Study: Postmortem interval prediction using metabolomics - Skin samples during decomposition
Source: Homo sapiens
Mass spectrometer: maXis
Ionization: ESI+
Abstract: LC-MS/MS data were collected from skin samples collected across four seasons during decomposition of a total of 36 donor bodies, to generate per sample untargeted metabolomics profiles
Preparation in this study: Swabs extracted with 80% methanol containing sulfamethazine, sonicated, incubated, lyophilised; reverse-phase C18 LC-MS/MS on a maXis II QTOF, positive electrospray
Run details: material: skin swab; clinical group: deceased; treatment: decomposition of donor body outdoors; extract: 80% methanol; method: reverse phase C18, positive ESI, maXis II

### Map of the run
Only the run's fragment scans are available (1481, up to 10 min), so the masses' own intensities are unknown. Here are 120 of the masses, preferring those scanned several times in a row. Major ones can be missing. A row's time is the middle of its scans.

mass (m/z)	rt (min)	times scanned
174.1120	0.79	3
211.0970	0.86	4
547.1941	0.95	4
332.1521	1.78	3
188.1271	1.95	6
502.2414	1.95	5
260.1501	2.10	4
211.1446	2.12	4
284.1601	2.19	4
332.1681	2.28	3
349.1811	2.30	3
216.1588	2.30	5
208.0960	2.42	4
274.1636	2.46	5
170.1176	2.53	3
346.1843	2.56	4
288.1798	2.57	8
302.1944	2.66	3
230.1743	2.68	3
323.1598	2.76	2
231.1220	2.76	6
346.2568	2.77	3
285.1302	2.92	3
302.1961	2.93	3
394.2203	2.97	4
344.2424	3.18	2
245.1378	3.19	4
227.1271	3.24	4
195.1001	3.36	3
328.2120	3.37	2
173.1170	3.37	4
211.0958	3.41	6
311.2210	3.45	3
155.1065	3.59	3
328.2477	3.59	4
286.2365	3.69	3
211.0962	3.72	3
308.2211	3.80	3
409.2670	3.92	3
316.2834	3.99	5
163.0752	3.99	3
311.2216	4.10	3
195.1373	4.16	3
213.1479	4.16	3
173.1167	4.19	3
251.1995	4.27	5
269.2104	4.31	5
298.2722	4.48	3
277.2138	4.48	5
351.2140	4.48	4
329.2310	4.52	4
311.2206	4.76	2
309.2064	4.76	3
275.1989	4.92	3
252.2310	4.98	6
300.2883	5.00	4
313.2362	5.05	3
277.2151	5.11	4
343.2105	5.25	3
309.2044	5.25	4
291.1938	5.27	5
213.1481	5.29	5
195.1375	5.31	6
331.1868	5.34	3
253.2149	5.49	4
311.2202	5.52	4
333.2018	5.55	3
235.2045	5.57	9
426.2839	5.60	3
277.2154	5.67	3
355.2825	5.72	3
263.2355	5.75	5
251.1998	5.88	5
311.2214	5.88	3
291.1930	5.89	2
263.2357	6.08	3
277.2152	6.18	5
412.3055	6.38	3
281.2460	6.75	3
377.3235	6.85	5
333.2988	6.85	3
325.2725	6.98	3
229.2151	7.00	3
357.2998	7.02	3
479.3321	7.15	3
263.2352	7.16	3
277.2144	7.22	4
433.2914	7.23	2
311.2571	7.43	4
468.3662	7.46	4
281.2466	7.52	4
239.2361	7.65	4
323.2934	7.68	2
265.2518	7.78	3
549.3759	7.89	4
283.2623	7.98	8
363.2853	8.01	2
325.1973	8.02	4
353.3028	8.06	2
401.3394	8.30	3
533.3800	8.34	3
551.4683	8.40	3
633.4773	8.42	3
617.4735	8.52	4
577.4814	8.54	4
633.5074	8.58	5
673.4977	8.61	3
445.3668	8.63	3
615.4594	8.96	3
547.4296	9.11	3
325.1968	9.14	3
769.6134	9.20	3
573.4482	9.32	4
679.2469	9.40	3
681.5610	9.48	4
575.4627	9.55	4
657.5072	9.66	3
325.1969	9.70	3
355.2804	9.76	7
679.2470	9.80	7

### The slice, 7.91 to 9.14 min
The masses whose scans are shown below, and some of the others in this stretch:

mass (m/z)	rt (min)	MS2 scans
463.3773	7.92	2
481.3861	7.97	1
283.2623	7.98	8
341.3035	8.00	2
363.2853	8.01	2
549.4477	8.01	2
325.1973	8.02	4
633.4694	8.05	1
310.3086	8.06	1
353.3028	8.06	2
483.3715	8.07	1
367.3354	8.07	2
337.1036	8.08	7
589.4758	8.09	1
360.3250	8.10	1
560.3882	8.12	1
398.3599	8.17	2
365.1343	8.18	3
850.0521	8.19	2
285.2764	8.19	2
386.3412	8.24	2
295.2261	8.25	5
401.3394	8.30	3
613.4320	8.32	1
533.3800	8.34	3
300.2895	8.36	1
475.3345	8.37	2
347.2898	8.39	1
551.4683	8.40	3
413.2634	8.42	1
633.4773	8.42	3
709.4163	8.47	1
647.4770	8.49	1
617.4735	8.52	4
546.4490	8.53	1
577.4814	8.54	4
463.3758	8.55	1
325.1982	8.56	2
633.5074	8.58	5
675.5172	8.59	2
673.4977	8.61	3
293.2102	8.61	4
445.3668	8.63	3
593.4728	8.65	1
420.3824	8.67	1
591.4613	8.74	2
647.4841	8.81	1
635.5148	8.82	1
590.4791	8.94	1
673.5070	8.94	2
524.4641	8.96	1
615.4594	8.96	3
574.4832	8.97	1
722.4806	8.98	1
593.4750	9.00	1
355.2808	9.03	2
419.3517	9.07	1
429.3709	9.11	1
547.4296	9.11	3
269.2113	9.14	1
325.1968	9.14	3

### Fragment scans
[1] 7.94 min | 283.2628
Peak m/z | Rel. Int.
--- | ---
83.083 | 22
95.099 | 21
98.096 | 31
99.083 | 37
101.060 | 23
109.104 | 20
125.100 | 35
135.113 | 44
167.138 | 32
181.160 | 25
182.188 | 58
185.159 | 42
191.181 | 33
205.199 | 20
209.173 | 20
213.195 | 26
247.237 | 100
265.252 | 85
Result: Ion formula C18H35O2+; adduct and structure open.

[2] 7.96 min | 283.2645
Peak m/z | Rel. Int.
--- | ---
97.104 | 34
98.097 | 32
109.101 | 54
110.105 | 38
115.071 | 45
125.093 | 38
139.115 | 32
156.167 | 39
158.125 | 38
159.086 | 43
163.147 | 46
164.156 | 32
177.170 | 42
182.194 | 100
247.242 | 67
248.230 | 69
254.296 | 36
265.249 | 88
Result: Ion formula C18H35O2+; adduct and structure open. A better scan would help confirm this.

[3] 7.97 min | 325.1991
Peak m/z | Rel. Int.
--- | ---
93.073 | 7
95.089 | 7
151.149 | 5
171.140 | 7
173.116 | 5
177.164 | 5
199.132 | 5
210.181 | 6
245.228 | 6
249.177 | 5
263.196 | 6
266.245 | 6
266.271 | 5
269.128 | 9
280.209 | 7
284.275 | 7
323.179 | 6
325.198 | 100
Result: Fragments with one fitting formula: 151.149 C11H19+. No formula scored well. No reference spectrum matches.

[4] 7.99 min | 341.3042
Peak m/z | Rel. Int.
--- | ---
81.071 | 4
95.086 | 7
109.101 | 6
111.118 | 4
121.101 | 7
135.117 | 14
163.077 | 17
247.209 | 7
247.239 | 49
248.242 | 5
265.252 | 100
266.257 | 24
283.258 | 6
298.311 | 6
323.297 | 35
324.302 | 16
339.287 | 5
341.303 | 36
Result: C21H41O3+; most likely C21H40O3 as [M+H]+. No structure assigned. Confidence 0.92.
Peak assignments: 81.071 = C6H9+; 95.086 = C7H11+; 109.101 = C8H13+; 111.118 = C8H15+; 121.101 = C9H13+; 135.117 = C10H15+; 265.252 = C18H33O+ (C3H8O2 lost); 323.297 = C21H39O2+ (H2O lost); 341.303 = precursor

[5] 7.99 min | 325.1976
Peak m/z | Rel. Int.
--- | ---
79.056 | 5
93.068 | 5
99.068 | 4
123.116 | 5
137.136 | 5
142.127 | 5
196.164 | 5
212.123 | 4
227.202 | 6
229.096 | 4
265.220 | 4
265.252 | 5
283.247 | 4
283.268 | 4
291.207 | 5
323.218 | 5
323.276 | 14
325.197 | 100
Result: Fragments with one fitting formula: 79.056 C6H7+. No formula scored well. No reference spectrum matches.

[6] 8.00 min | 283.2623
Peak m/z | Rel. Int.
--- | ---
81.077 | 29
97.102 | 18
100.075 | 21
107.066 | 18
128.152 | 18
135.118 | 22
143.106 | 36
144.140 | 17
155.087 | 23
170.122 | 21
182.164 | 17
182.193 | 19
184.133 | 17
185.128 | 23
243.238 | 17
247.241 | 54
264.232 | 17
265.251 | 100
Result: C18H35O2+; most likely C18H34O2 as [M+H]+. No structure assigned.

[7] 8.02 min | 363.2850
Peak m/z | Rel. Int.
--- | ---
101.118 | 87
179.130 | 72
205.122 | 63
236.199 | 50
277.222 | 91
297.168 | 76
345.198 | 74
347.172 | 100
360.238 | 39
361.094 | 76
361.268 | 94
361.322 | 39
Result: Comes out with scan 4, and together they fit one molecule, C21H40O3, as [M+H]+ there and [M+Na]+ here. The ion is then C21H40NaO3+.

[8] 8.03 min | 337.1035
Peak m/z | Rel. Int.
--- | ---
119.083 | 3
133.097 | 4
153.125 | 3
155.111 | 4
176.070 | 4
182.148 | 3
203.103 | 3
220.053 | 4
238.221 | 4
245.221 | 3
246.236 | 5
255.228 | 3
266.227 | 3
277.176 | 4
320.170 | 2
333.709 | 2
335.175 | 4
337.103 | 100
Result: Ion formula C18H18NaO5+; adduct and structure open. This ion alone may not settle the call.

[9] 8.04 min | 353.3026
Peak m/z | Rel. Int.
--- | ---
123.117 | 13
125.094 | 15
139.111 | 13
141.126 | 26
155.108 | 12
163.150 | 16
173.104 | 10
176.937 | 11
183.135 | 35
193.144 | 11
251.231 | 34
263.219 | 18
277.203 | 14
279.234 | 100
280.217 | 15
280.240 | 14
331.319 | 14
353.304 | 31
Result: Ion formula probably C22H41O3+. A better scan would help confirm this. Confidence 0.77.
Peak assignments: 123.117 = C9H15+; 125.094 = C8H13O+; 139.111 = C9H15O+; 141.126 = C9H17O+; 155.108 = C9H15O2+; 163.150 = C12H19+; 279.234 = C18H31O2+ (C4H10O lost); 353.304 = precursor
Possible structures for C22H40O3 [M+H]+ (probability): 0.10 tert-butyl 9-oxooctadec-10-enoate, CCCCCCCC=CC(=O)CCCCCCCC(=O)OC(C)(C)C; 0.90 something else

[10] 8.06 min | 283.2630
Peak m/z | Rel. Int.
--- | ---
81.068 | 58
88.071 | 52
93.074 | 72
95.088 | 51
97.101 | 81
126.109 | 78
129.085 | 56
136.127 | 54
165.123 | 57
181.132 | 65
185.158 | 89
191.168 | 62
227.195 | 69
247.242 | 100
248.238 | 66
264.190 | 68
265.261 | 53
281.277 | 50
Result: Ion formula probably C18H35O2+. Some main peaks are unassigned, so the spectrum may be mixed.

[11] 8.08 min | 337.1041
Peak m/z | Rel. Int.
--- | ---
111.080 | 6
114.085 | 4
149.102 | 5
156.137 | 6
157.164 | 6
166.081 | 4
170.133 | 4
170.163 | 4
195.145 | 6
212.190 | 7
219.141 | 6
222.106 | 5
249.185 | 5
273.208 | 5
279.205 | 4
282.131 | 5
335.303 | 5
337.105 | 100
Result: Ion formula probably C18H18NaO5+. This ion alone may not settle the call.

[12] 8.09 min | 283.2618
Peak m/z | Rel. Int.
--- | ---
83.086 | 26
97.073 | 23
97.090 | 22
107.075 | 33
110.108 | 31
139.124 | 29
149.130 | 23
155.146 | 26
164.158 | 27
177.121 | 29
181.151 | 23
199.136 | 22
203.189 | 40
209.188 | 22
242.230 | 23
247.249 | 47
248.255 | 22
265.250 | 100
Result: Losses from the precursor: H2O to 265.250. Fragments with one fitting formula: 83.086 C6H11+. No formula scored well. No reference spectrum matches.

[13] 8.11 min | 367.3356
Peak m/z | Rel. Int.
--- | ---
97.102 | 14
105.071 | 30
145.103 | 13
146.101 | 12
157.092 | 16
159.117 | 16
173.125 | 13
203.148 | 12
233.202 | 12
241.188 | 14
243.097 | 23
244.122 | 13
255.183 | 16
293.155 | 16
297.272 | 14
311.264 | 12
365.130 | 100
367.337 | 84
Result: Ion formula probably C27H43+. A better scan would help confirm this. Some main peaks are unassigned, so the spectrum may be mixed.

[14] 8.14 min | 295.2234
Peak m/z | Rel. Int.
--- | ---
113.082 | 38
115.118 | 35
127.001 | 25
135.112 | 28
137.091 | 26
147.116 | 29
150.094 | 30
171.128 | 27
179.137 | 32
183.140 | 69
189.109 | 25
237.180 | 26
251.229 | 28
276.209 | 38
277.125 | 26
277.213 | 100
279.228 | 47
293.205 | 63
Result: Ion formula probably C18H31O3+. A better scan would help confirm this. Some main peaks are unassigned, so the spectrum may be mixed.

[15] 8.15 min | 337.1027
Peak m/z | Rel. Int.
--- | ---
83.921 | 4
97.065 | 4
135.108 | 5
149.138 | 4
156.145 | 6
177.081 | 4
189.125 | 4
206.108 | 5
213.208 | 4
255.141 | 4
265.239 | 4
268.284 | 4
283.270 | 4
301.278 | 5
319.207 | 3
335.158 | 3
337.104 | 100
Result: Ion formula probably C18H18NaO5+. This ion alone may not settle the call.

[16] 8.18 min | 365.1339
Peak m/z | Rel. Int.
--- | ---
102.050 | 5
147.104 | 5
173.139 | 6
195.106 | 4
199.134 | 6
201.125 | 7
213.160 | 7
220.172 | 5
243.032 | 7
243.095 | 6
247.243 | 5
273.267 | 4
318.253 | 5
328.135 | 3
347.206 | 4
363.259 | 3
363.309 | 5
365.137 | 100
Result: Ion formula probably C20H22NaO5+. This ion alone may not settle the call.

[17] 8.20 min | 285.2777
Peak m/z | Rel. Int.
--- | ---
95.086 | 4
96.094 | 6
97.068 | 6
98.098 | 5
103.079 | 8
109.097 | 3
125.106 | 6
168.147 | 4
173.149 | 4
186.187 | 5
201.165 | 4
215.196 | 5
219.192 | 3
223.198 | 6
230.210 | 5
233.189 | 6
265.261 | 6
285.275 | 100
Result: No formula scored well. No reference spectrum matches.

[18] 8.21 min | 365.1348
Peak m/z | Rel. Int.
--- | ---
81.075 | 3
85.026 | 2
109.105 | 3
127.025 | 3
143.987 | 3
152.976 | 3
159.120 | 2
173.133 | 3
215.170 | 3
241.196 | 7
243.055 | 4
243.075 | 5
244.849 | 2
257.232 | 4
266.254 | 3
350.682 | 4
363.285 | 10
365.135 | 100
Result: Ion formula probably C20H22NaO5+. This ion alone may not settle the call.

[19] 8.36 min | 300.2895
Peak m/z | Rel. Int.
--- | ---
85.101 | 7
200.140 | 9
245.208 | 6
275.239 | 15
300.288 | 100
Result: Ion formula C18H38NO2+; adduct and structure open.

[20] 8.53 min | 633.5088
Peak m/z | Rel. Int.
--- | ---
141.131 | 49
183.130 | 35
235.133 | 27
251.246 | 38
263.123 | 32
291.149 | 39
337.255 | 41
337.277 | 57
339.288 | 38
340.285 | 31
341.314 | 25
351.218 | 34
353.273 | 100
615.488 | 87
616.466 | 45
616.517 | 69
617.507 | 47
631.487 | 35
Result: Ion formula C39H69O6+; adduct and structure open. A better scan would help confirm this. Some main peaks are unassigned, so the spectrum may be mixed.

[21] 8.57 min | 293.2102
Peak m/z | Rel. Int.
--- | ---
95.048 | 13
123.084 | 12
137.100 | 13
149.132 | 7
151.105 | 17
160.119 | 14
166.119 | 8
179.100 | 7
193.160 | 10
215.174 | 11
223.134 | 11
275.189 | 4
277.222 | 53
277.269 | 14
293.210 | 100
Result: Ion formula probably C18H29O3+. A better scan would help confirm this.

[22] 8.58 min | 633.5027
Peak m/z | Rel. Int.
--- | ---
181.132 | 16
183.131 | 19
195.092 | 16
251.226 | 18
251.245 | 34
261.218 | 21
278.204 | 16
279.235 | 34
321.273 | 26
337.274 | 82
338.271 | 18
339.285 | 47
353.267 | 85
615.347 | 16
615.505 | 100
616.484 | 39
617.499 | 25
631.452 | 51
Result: Ion formula probably C34H69N2O8+.

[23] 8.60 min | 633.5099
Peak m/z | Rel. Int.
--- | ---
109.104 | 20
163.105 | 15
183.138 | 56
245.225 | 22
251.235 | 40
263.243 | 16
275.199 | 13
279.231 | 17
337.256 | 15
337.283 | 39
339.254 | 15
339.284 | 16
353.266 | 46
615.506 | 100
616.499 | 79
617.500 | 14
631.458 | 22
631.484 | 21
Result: Ion formula probably C39H69O6+. A better scan would help confirm this.

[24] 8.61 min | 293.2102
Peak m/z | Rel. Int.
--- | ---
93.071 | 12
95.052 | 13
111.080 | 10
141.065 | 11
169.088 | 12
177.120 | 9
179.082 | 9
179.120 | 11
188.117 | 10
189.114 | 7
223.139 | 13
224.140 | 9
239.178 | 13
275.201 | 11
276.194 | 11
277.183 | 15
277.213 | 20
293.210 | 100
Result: Ion formula probably C18H29O3+. A better scan would help confirm this.

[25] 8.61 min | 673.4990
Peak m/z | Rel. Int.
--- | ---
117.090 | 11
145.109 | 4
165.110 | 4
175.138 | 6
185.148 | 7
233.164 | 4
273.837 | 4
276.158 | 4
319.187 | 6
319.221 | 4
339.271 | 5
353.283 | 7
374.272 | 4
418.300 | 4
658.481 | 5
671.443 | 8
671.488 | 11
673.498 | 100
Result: Ion formula probably C39H70NaO7+. The call may need more than this one scan.

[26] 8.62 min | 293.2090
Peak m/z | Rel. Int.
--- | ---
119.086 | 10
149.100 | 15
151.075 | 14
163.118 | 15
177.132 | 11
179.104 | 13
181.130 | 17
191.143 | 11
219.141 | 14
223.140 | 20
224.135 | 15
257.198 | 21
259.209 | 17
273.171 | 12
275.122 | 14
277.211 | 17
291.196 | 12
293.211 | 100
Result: Ion formula probably C18H29O3+. A better scan would help confirm this. Some main peaks are unassigned, so the spectrum may be mixed.

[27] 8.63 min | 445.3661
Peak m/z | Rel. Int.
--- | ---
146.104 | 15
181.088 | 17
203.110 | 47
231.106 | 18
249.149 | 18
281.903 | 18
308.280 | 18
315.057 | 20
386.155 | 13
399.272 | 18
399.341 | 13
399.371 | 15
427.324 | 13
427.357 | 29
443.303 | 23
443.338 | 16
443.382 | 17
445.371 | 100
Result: Ion formula probably C29H49O3+. Some main peaks are unassigned, so the spectrum may be mixed.

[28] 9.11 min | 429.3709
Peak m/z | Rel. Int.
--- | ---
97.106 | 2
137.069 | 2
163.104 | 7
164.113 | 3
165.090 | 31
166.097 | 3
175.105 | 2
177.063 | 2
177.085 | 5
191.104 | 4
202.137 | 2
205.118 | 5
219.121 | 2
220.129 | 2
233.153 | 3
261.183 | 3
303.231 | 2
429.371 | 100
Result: Ion formula C29H49O2+; adduct and structure open. Confidence 0.95.
Peak assignments: 165.090 = C10H13O2+; 233.153 = C15H21O2+; 261.183 = C17H25O2+; 303.231 = C20H31O2+; 429.371 = precursor

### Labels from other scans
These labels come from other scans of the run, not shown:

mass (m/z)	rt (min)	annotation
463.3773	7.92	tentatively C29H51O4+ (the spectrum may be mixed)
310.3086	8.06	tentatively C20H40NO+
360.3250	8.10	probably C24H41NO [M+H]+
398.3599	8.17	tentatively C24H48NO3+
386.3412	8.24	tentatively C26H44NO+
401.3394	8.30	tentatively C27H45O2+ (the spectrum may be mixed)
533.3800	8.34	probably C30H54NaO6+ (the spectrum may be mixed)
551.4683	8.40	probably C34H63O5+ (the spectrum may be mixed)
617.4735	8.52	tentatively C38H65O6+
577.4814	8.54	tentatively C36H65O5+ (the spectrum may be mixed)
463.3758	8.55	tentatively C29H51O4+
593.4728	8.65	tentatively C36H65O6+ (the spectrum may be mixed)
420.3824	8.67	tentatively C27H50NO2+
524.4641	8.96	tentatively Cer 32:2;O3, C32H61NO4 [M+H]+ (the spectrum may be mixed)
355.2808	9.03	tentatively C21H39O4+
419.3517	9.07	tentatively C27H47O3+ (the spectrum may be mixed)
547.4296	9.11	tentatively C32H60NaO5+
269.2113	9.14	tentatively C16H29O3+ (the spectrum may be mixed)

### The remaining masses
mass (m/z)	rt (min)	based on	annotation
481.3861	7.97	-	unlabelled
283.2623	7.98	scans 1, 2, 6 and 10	probably C18H34O2 [M+H]+
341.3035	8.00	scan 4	probably C21H40O3 [M+H]+
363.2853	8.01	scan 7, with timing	probably [M+Na]+ of the molecule that gives 341.3035 (C21H40O3)
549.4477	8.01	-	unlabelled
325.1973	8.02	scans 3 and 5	unlabelled
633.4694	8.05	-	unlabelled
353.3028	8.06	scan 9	tentatively C22H41O3+
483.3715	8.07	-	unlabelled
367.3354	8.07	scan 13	tentatively C27H43+ (the spectrum may be mixed)
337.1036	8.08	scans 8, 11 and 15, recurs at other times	probably C18H18NaO5+ (perhaps background, or a peak's tail)
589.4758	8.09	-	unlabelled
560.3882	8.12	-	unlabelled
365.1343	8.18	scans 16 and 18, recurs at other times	tentatively C20H22NaO5+ (perhaps background, or a peak's tail)
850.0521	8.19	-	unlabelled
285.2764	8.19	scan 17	unlabelled
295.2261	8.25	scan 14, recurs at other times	tentatively C18H31O3+ (the spectrum may be mixed) (perhaps background, or a peak's tail)
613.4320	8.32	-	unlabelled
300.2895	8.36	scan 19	probably C18H38NO2+
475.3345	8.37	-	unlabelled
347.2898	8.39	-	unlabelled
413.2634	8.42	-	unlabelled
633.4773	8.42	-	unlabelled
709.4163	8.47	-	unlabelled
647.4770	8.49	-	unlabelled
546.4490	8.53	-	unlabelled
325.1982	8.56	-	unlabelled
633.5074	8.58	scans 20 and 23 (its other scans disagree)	probably C39H69O6+ (the spectrum may be mixed)
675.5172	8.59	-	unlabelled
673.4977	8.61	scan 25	tentatively C39H70NaO7+
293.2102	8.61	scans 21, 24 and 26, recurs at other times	tentatively C18H29O3+ (perhaps background, or a peak's tail)
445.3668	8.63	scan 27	tentatively C29H49O3+ (the spectrum may be mixed)
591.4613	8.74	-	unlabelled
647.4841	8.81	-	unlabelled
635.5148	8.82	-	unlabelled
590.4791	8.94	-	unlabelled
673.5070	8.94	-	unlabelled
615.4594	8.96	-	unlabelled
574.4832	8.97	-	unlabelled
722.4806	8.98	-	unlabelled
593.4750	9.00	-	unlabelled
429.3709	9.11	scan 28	C29H49O2+
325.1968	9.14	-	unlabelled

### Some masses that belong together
- At 8.00 min, 2 masses probably come from one molecule, C21H40O3: 341.3035 [M+H]+ and 363.2853 [M+Na]+.